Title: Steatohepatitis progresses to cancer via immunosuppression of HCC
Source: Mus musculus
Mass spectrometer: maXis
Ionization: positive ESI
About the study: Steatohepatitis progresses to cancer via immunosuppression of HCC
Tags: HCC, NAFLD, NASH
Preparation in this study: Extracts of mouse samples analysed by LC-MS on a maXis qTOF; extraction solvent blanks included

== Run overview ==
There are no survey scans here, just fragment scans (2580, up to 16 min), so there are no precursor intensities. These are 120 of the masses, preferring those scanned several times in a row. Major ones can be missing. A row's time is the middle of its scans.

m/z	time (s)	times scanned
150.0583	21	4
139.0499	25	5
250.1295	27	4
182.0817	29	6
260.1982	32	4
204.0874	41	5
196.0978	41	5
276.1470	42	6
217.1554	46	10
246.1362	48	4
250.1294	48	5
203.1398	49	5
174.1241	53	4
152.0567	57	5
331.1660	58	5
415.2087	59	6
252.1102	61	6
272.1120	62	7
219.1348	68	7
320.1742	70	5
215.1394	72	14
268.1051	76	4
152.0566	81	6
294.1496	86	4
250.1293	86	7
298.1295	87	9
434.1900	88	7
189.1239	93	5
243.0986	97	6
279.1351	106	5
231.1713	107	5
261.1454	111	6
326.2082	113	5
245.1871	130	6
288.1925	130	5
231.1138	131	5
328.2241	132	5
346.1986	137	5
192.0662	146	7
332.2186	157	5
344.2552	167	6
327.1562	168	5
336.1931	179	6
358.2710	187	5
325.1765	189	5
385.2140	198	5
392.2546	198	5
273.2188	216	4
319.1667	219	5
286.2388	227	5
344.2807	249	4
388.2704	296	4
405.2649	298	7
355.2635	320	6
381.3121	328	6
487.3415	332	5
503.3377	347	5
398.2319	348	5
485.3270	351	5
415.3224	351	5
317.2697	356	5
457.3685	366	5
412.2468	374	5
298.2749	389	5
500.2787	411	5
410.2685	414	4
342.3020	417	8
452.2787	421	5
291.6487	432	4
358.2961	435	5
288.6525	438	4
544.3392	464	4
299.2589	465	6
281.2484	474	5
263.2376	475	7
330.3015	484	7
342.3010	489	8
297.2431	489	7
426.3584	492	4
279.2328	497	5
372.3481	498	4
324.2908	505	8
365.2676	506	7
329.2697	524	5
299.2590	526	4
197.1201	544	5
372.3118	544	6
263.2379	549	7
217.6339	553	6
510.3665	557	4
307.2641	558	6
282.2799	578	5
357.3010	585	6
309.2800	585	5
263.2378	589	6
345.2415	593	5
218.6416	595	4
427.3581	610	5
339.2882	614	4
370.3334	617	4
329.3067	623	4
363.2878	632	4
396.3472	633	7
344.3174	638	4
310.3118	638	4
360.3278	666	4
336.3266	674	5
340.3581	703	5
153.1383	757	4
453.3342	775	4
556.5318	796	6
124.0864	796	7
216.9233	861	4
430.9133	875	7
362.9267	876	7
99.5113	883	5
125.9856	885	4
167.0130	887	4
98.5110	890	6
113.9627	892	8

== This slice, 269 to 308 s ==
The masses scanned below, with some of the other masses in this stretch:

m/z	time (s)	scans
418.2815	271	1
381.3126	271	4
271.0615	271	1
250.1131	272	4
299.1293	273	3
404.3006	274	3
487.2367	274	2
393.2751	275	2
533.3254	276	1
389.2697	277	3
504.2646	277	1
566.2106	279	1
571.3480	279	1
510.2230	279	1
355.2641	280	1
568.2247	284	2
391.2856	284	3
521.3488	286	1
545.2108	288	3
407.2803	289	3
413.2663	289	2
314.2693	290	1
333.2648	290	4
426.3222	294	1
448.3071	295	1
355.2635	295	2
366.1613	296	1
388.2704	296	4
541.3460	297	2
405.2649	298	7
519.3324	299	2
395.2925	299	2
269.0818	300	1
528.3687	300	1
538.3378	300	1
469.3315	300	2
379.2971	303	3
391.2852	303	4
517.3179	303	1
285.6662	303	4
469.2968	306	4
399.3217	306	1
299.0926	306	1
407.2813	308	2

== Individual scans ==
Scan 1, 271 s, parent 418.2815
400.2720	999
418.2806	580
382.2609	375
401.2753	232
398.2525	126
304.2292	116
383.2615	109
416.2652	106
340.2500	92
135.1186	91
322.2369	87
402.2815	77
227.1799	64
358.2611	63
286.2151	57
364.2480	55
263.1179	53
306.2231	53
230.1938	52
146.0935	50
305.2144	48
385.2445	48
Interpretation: Ion C21H40NO7+, likely [M+H]+ of C21H39NO7; structure open. A better scan would help confirm this.
Annotated peaks: 227.1799 = C17H23+; 286.2151 = C19H28NO+; 304.2292 = C19H30NO2+; 322.2369 = C19H32NO3+; 340.2500 = C19H34NO4+ (loss of C2H6O3); 358.2611 = C19H36NO5+ (loss of C2H4O2); 364.2480 = C21H34NO4+ (loss of 3 H2O); 382.2609 = C21H36NO5+ (loss of 2 H2O); 400.2720 = C21H38NO6+ (loss of H2O); 418.2806 = C21H40NO7+ precursor
Structure candidates for C21H39NO7 [M+H]+, most likely first: Sphingofungin E, CCCCCCC(=O)CCCCCCC=CC(O)C(O)C(O)C(N)(CO)C(=O)O: 0.35; CCCCCCC(=O)CCCCCCC=CCC(O)C(O)C(N)(C(=O)O)C(O)O: 0.04; none of these: 0.61

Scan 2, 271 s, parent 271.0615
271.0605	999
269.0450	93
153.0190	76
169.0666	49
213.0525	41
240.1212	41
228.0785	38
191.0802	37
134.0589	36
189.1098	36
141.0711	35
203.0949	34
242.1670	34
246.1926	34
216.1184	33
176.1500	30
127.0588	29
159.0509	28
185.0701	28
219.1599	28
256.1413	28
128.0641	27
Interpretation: Ion formula probably C15H11O5+.

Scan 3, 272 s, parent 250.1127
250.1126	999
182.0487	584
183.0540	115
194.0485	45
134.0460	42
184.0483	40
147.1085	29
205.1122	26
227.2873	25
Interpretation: [M+H]+ of C11H15N5S; best candidate, uncertain: N-(3-methylbut-2-enyl)-2-methylsulfanyl-7H-purin-6-amine, CSc1nc(NCC=C(C)C)c2[nH]cnc2n1. A better scan would help confirm this.
Annotated peaks: 134.0460 = C5H4N5+ (loss of C6H12S); 182.0487 = C6H8N5S+ (loss of C5H8); 194.0485 = C7H8N5S+ (loss of C4H8); 250.1126 = C11H16N5S+ precursor
Structure candidates for C11H15N5S [M+H]+, most likely first: N-(3-methylbut-2-enyl)-2-methylsulfanyl-7H-purin-6-amine, CSc1nc(NCC=C(C)C)c2[nH]cnc2n1: 0.54; none of these: 0.46

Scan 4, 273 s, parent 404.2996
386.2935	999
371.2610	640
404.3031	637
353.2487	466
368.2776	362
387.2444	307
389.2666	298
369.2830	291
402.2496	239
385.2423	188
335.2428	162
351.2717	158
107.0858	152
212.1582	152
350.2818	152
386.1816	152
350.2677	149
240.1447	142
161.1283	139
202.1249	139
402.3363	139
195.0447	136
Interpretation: Losses from the precursor: 2 H2O to 368.2776, 3 H2O to 350.2677. Fragments with one fitting formula: 107.0858 C8H11+. No formula scored well. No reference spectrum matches.

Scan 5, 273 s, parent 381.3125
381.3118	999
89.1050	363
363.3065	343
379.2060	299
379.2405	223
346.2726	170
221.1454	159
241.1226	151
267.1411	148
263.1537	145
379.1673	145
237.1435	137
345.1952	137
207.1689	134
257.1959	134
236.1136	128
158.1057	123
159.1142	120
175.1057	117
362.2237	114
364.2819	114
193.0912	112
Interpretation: Ion formula probably C22H41N2O3+.

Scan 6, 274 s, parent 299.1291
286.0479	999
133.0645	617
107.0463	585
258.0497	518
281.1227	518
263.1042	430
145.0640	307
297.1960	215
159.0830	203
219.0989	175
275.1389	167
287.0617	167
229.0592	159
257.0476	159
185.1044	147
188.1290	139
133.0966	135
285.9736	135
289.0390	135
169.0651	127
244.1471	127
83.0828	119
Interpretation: Composition C18H19O4+; not identified further. Much of the strong signal is not assigned to this ion.

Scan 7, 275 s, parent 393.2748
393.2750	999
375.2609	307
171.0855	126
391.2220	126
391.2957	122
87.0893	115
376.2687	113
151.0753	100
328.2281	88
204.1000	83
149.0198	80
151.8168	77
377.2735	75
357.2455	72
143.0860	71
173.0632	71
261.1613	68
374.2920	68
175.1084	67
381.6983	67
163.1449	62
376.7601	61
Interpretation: Ion formula probably C22H37N2O4+. A better scan would help confirm this.

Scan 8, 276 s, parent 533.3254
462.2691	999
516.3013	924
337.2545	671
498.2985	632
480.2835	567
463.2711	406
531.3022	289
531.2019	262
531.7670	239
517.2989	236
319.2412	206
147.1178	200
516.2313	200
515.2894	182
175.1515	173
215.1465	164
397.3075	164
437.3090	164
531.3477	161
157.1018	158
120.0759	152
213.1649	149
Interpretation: [M+NH4]+ of C26H45NO7S; probably Taurocholic acid, CC(CCC(=O)NCCS(=O)(=O)O)C1CCC2C3C(O)CC4CC(O)CCC4(C)C3CC(O)C12C or a near isomer. Class: Steroids and steroid derivatives.
Annotated peaks: 147.1178 = C11H15+; 157.1018 = C12H13+; 175.1515 = C10H23S+; 213.1649 = C16H21+; 215.1465 = C12H23OS+; 397.3075 = C22H41N2O4+ (loss of C4H8O3S); 462.2691 = C26H40NO4S+; 515.2894 = C26H45NO7S+•; 516.3013 = C26H46NO7S+ (loss of NH3)
Structure candidates for C26H45NO7S [M+NH4]+, most likely first: Taurocholic acid, CC(CCC(=O)NCCS(=O)(=O)O)C1CCC2C3C(O)CC4CC(O)CCC4(C)C3CC(O)C12C: 0.46; taurohyocholic acid, CC(CCC(=O)NCCS(=O)(=O)O)C1CCC2C3C(O)C(O)C4CC(O)CCC4(C)C3CCC12C: 0.09; CC(CCC(=O)NCCS(=O)(=O)O)C1CCC2C3CC(O)C4CC(O)CCC4(C)C3CC(O)C12C: 0.08; CC12CCC3C(CCC4CCC(O)C(O)C43C)C1CCC2C(CO)CCC(=O)NCCS(=O)(=O)O: 0.04; none of these: 0.33

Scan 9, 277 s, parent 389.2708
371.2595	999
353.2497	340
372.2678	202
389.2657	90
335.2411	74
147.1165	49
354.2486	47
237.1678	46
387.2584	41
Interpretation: Composition C24H37O4+; not identified further. Class: Steroids and steroid derivatives.
Annotated peaks: 147.1165 = C11H15+; 353.2497 = C24H33O2+ (loss of 2 H2O); 371.2595 = C24H35O3+ (loss of H2O); 372.2678 = C24H36O3+•; 389.2657 = C24H37O4+ precursor
Structure candidates, most likely first: 3beta-Hydroxy-11-oxo-5beta-chol-8-en-24-oic Acid, CC(CCC(=O)O)C1CCC2C3=C(C(=O)CC21C)C1(C)CCC(O)CC1CC3 as [M+H]+: 0.04; 3,12-Diketocholanic acid, CC(CCC(=O)O)C1CCC2C3CCC4CC(=O)CCC4(C)C3CC(=O)C12C as [M+H]+: 0.04; 3beta,7alpha,12alpha-Trihydroxychol-5-en-24-oic Acid, CC(CCC(=O)O)C1CCC2C3C(O)C=C4CC(O)CCC4(C)C3CC(O)C12C as [M+H-H2O]+: 0.03; none of these: 0.89

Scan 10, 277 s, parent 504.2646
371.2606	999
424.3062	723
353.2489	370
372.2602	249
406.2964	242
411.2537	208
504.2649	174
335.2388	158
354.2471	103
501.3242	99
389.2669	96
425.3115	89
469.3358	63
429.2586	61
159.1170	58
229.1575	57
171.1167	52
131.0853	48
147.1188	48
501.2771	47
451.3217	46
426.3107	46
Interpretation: Ion formula probably C24H42NO8S+. A better scan would help confirm this.
Annotated peaks: 131.0853 = C10H11+; 159.1170 = C12H15+; 171.1167 = C13H15+; 229.1575 = C16H21O+; 335.2388 = C21H35OS+ (loss of C3H7NO7); 353.2489 = C21H37O2S+ (loss of C3H5NO6); 371.2606 = C21H39O3S+ (loss of C3H3NO5); 406.2964 = C24H40NO4+ (loss of H2O4S); 411.2537 = C23H39O4S+ (loss of CH3NO4); 424.3062 = C24H42NO5+ (loss of SO3); 504.2649 = C24H42NO8S+ precursor

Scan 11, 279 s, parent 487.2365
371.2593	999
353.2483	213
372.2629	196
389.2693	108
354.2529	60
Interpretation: Ion C24H39O8S+, likely [M+H]+ of C24H38O8S; structure open. Class: Steroids and steroid derivatives.
Annotated peaks: 371.2593 = C21H39O3S+ (loss of C3O5); 389.2693 = C24H37O4+ (loss of H2O4S)
Structure candidates for C24H38O8S [M+H]+, most likely first: CC(CCC(=O)O)C1CCC2C3C(OS(=O)(=O)O)CC4CC(=O)CCC4(C)C3CC(O)C12C: 0.32; CC(CCC(=O)O)C1CCC2C3C(O)CC4CC(=O)CCC4(C)C3CC(OS(=O)(=O)O)C12C (in silico): 0.04; CC(CCC(=O)O)C1CCC2C3C(O)C=C4CC(OS(=O)(=O)O)CCC4(C)C3CC(O)C12C (in silico): 0.03; none of these: 0.61

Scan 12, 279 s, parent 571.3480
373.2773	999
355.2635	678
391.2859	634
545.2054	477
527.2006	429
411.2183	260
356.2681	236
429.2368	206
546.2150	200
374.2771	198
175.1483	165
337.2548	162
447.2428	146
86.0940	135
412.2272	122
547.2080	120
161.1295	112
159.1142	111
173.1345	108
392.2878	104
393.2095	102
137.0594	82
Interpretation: Composition C30H51O10+; not identified further. A better scan would help confirm this. Much of the strong signal is not assigned to this ion.

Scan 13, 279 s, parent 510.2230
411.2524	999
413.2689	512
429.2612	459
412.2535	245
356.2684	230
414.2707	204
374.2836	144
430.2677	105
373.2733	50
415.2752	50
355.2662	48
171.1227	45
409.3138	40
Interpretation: Ion C24H38NaO8S+, likely [M+Na]+ of C24H38O8S; structure open. What was isolated is the M+1 isotope of that ion.

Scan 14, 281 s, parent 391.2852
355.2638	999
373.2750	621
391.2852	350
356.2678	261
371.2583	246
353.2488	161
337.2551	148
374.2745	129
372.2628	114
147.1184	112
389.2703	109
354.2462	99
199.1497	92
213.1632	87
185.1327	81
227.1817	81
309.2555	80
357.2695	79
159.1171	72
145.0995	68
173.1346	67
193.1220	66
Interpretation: Composition C24H39O4+; not identified further. Class: Steroids and steroid derivatives.
Annotated peaks: 159.1171 = C12H15+; 185.1327 = C14H17+; 193.1220 = C12H17O2+ (loss of C12H22O2); 213.1632 = C16H21+ (loss of C8H18O4); 309.2555 = C23H33+; 355.2638 = C24H35O2+ (loss of 2 H2O); 373.2750 = C24H37O3+ (loss of H2O); 391.2852 = C24H39O4+ precursor

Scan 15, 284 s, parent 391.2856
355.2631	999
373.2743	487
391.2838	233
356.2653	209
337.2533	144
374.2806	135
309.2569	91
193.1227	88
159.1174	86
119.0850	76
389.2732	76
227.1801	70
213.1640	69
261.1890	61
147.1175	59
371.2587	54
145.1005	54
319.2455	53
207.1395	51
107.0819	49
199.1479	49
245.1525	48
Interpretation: Composition C24H39O4+; not identified further. Class: Steroids and steroid derivatives.
Annotated peaks: 119.0850 = C9H11+; 145.1005 = C11H13+; 147.1175 = C11H15+; 159.1174 = C12H15+; 193.1227 = C12H17O2+ (loss of C12H22O2); 199.1479 = C15H19+ (loss of C9H20O4); 213.1640 = C16H21+ (loss of C8H18O4); 227.1801 = C17H23+ (loss of C7H16O4); 245.1525 = C16H21O2+ (loss of C8H18O2); 309.2569 = C23H33+; 337.2533 = C24H33O+ (loss of 3 H2O); 355.2631 = C24H35O2+ (loss of 2 H2O); 373.2743 = C24H37O3+ (loss of H2O); 391.2838 = C24H39O4+ precursor

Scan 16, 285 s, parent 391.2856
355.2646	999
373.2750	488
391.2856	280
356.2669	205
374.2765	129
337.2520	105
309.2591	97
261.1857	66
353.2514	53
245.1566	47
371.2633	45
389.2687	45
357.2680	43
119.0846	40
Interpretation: Composition C24H39O4+; not identified further. Class: Steroids and steroid derivatives.
Annotated peaks: 119.0846 = C9H11+; 261.1857 = C17H25O2+ (loss of C7H14O2); 309.2591 = C23H33+; 337.2520 = C24H33O+ (loss of 3 H2O); 355.2646 = C24H35O2+ (loss of 2 H2O); 373.2750 = C24H37O3+ (loss of H2O); 391.2856 = C24H39O4+ precursor

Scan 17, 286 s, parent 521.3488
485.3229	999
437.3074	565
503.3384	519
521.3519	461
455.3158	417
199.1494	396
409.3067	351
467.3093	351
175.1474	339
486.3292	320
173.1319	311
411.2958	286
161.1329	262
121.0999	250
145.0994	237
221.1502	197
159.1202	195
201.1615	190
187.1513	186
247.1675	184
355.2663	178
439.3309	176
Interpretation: [M+H]+ of C30H48O7; a weak lead is Platicodigenin, CC1(C)CCC2(C(=O)O)C(O)CC3(C)C(=CCC4C5(C)CC(O)C(O)C(CO)(CO)C5CCC43C)C2C1 or something close to it.

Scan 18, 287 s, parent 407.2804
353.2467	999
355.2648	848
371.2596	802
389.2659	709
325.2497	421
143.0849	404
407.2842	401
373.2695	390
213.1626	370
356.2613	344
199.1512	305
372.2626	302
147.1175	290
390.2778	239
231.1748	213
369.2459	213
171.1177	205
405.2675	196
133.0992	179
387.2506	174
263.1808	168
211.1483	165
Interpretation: Composition C24H39O5+; not identified further. Class: Steroids and steroid derivatives.
Annotated peaks: 143.0849 = C11H11+; 147.1175 = C11H15+; 171.1177 = C13H15+; 211.1483 = C16H19+; 213.1626 = C16H21+ (loss of C8H18O5); 231.1748 = C16H23O+ (loss of C8H16O4); 353.2467 = C24H33O2+ (loss of 3 H2O); 371.2596 = C24H35O3+ (loss of 2 H2O); 389.2659 = C24H37O4+ (loss of H2O); 390.2778 = C24H38O4+•

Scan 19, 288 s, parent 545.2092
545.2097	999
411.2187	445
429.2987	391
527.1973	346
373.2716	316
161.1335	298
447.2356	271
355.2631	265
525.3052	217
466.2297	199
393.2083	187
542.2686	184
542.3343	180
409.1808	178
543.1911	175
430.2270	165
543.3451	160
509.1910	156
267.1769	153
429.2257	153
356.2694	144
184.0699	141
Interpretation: Losses from the precursor: H2O to 527.1973. Fragments with one fitting formula: 161.1335 C12H17+. No formula scored well. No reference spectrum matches.

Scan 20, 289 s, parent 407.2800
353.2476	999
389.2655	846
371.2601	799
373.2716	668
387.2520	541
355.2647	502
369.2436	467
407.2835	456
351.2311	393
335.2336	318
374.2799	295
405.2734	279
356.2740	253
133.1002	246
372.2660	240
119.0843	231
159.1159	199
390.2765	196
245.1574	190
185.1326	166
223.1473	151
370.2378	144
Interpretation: Ion C24H39O5+, likely [M+H]+ of C24H38O5; structure open.

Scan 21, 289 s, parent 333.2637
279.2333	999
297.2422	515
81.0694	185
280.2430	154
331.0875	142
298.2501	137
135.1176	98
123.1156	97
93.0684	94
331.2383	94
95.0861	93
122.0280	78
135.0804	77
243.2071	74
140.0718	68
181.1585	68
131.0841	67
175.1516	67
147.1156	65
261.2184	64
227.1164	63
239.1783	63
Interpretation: Ion C18H37O5+, likely [M+H]+ of C18H36O5; structure open. Class: Fatty Acyls.
Annotated peaks: 81.0694 = C6H9+; 95.0861 = C7H11+; 135.0804 = C9H11O+; 135.1176 = C10H15+; 181.1585 = C12H21O+; 279.2333 = C18H31O2+ (loss of 3 H2O); 297.2422 = C18H33O3+ (loss of 2 H2O)

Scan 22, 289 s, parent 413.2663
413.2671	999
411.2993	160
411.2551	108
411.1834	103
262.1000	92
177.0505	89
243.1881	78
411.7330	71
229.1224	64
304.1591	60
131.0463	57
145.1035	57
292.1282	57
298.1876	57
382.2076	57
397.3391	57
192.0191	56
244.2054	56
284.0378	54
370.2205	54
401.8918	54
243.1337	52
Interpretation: Ion formula probably C24H38NaO4+. A better scan would help confirm this.

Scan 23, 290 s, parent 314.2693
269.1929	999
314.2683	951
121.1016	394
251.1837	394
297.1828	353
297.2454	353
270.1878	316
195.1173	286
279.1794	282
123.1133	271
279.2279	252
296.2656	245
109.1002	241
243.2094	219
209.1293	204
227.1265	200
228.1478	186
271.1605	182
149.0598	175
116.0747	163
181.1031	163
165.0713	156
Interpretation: Ion formula probably C18H36NO3+. Much of the strong signal is not assigned to this ion.

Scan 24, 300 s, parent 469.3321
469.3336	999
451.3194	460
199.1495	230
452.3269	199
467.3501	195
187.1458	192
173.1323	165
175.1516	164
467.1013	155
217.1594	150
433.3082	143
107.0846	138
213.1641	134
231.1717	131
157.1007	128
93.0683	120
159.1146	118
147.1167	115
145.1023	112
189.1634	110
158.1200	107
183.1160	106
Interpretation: Composition C30H45O4+; not identified further.
Annotated peaks: 107.0846 = C8H11+; 145.1023 = C11H13+; 147.1167 = C11H15+; 157.1007 = C12H13+; 173.1323 = C13H17+; 183.1160 = C14H15+; 189.1634 = C14H21+; 199.1495 = C15H19+; 213.1641 = C16H21+; 217.1594 = C15H21O+; 433.3082 = C30H41O2+ (loss of 2 H2O); 451.3194 = C30H43O3+ (loss of H2O); 452.3269 = C30H44O3+•; 469.3336 = C30H45O4+ precursor

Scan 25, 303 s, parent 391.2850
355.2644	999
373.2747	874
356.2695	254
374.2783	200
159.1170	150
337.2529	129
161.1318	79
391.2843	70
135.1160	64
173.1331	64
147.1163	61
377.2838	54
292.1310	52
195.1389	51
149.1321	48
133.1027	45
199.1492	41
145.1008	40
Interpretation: Composition C24H39O4+; not identified further. Class: Steroids and steroid derivatives.
Annotated peaks: 135.1160 = C10H15+; 145.1008 = C11H13+; 147.1163 = C11H15+; 149.1321 = C11H17+; 159.1170 = C12H15+; 161.1318 = C12H17+; 173.1331 = C13H17+; 195.1389 = C12H19O2+ (loss of C12H20O2); 199.1492 = C15H19+ (loss of C9H20O4); 337.2529 = C24H33O+ (loss of 3 H2O); 355.2644 = C24H35O2+ (loss of 2 H2O); 373.2747 = C24H37O3+ (loss of H2O); 391.2843 = C24H39O4+ precursor

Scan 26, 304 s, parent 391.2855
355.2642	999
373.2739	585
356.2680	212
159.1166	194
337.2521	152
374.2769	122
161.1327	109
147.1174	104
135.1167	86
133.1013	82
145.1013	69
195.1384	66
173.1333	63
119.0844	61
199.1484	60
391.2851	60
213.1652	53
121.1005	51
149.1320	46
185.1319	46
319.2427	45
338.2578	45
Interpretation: Composition C24H39O4+; not identified further. Class: Steroids and steroid derivatives.
Annotated peaks: 121.1005 = C9H13+; 133.1013 = C10H13+; 135.1167 = C10H15+; 145.1013 = C11H13+; 147.1174 = C11H15+; 149.1320 = C11H17+; 159.1166 = C12H15+; 161.1327 = C12H17+; 173.1333 = C13H17+; 185.1319 = C14H17+; 195.1384 = C12H19O2+ (loss of C12H20O2); 199.1484 = C15H19+ (loss of C9H20O4); 213.1652 = C16H21+ (loss of C8H18O4); 319.2427 = C24H31+; 337.2521 = C24H33O+ (loss of 3 H2O); 355.2642 = C24H35O2+ (loss of 2 H2O); 373.2739 = C24H37O3+ (loss of H2O); 391.2851 = C24H39O4+ precursor

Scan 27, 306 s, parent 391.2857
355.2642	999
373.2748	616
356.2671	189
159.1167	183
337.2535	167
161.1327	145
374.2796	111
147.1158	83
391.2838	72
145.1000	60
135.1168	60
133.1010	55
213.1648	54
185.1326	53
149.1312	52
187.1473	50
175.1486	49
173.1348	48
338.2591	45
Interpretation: Composition C24H39O4+; not identified further. Class: Steroids and steroid derivatives.
Annotated peaks: 133.1010 = C10H13+; 135.1168 = C10H15+; 147.1158 = C11H15+; 159.1167 = C12H15+; 161.1327 = C12H17+; 175.1486 = C13H19+; 185.1326 = C14H17+; 187.1473 = C14H19+; 213.1648 = C16H21+ (loss of C8H18O4); 337.2535 = C24H33O+ (loss of 3 H2O); 355.2642 = C24H35O2+ (loss of 2 H2O); 373.2748 = C24H37O3+ (loss of H2O); 391.2838 = C24H39O4+ precursor

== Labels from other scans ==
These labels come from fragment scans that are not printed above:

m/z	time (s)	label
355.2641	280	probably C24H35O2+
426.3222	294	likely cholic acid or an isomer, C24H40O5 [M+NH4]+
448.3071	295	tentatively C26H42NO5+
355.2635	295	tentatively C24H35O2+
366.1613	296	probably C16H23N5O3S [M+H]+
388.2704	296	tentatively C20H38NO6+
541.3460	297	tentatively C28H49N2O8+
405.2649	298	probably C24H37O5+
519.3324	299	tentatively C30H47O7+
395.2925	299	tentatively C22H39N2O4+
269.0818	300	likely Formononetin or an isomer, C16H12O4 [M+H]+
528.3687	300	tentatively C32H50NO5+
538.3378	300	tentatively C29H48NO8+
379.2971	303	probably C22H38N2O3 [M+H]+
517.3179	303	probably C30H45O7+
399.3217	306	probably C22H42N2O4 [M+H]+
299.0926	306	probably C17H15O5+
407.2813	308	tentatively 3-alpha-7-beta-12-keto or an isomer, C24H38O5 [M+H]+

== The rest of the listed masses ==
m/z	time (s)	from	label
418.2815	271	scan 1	probably C21H39NO7 [M+H]+
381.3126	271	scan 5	tentatively C22H41N2O3+
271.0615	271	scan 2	tentatively C15H11O5+
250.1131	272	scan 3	tentatively N-(3-methylbut-2-enyl)-2-methylsulfanyl-7H-purin-6-amine, C11H15N5S [M+H]+
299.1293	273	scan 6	probably C18H19O4+ (the spectrum may be mixed)
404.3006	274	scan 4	not assigned
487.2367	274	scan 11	probably C24H38O8S [M+H]+
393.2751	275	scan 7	tentatively C22H37N2O4+
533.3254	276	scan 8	likely Taurocholic acid or an isomer, C26H45NO7S [M+NH4]+
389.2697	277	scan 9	C24H37O4+
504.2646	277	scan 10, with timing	probably [M+NH4]+ of the molecule that gives 487.2367 (C24H38O8S)
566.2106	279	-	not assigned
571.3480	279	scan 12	probably C30H51O10+ (the spectrum may be mixed)
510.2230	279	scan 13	perhaps an isotope peak of C24H38NaO8S+
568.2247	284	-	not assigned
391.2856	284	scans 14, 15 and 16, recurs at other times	C24H39O4+ (perhaps background, or a peak's tail)
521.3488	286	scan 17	tentatively Platicodigenin or an isomer, C30H48O7 [M+H]+
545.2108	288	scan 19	not assigned
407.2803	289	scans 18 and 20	probably C24H38O5 [M+H]+
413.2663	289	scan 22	tentatively C24H38NaO4+
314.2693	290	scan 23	tentatively C18H36NO3+ (the spectrum may be mixed)
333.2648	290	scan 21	probably C18H36O5 [M+H]+
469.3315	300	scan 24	C30H45O4+
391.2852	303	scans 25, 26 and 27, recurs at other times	C24H39O4+ (perhaps background, or a peak's tail)
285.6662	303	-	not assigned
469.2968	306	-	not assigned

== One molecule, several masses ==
- At 274 s, 2 masses probably come from one molecule, C24H38O8S: 487.2367 [M+H]+ and 504.2646 [M+NH4]+.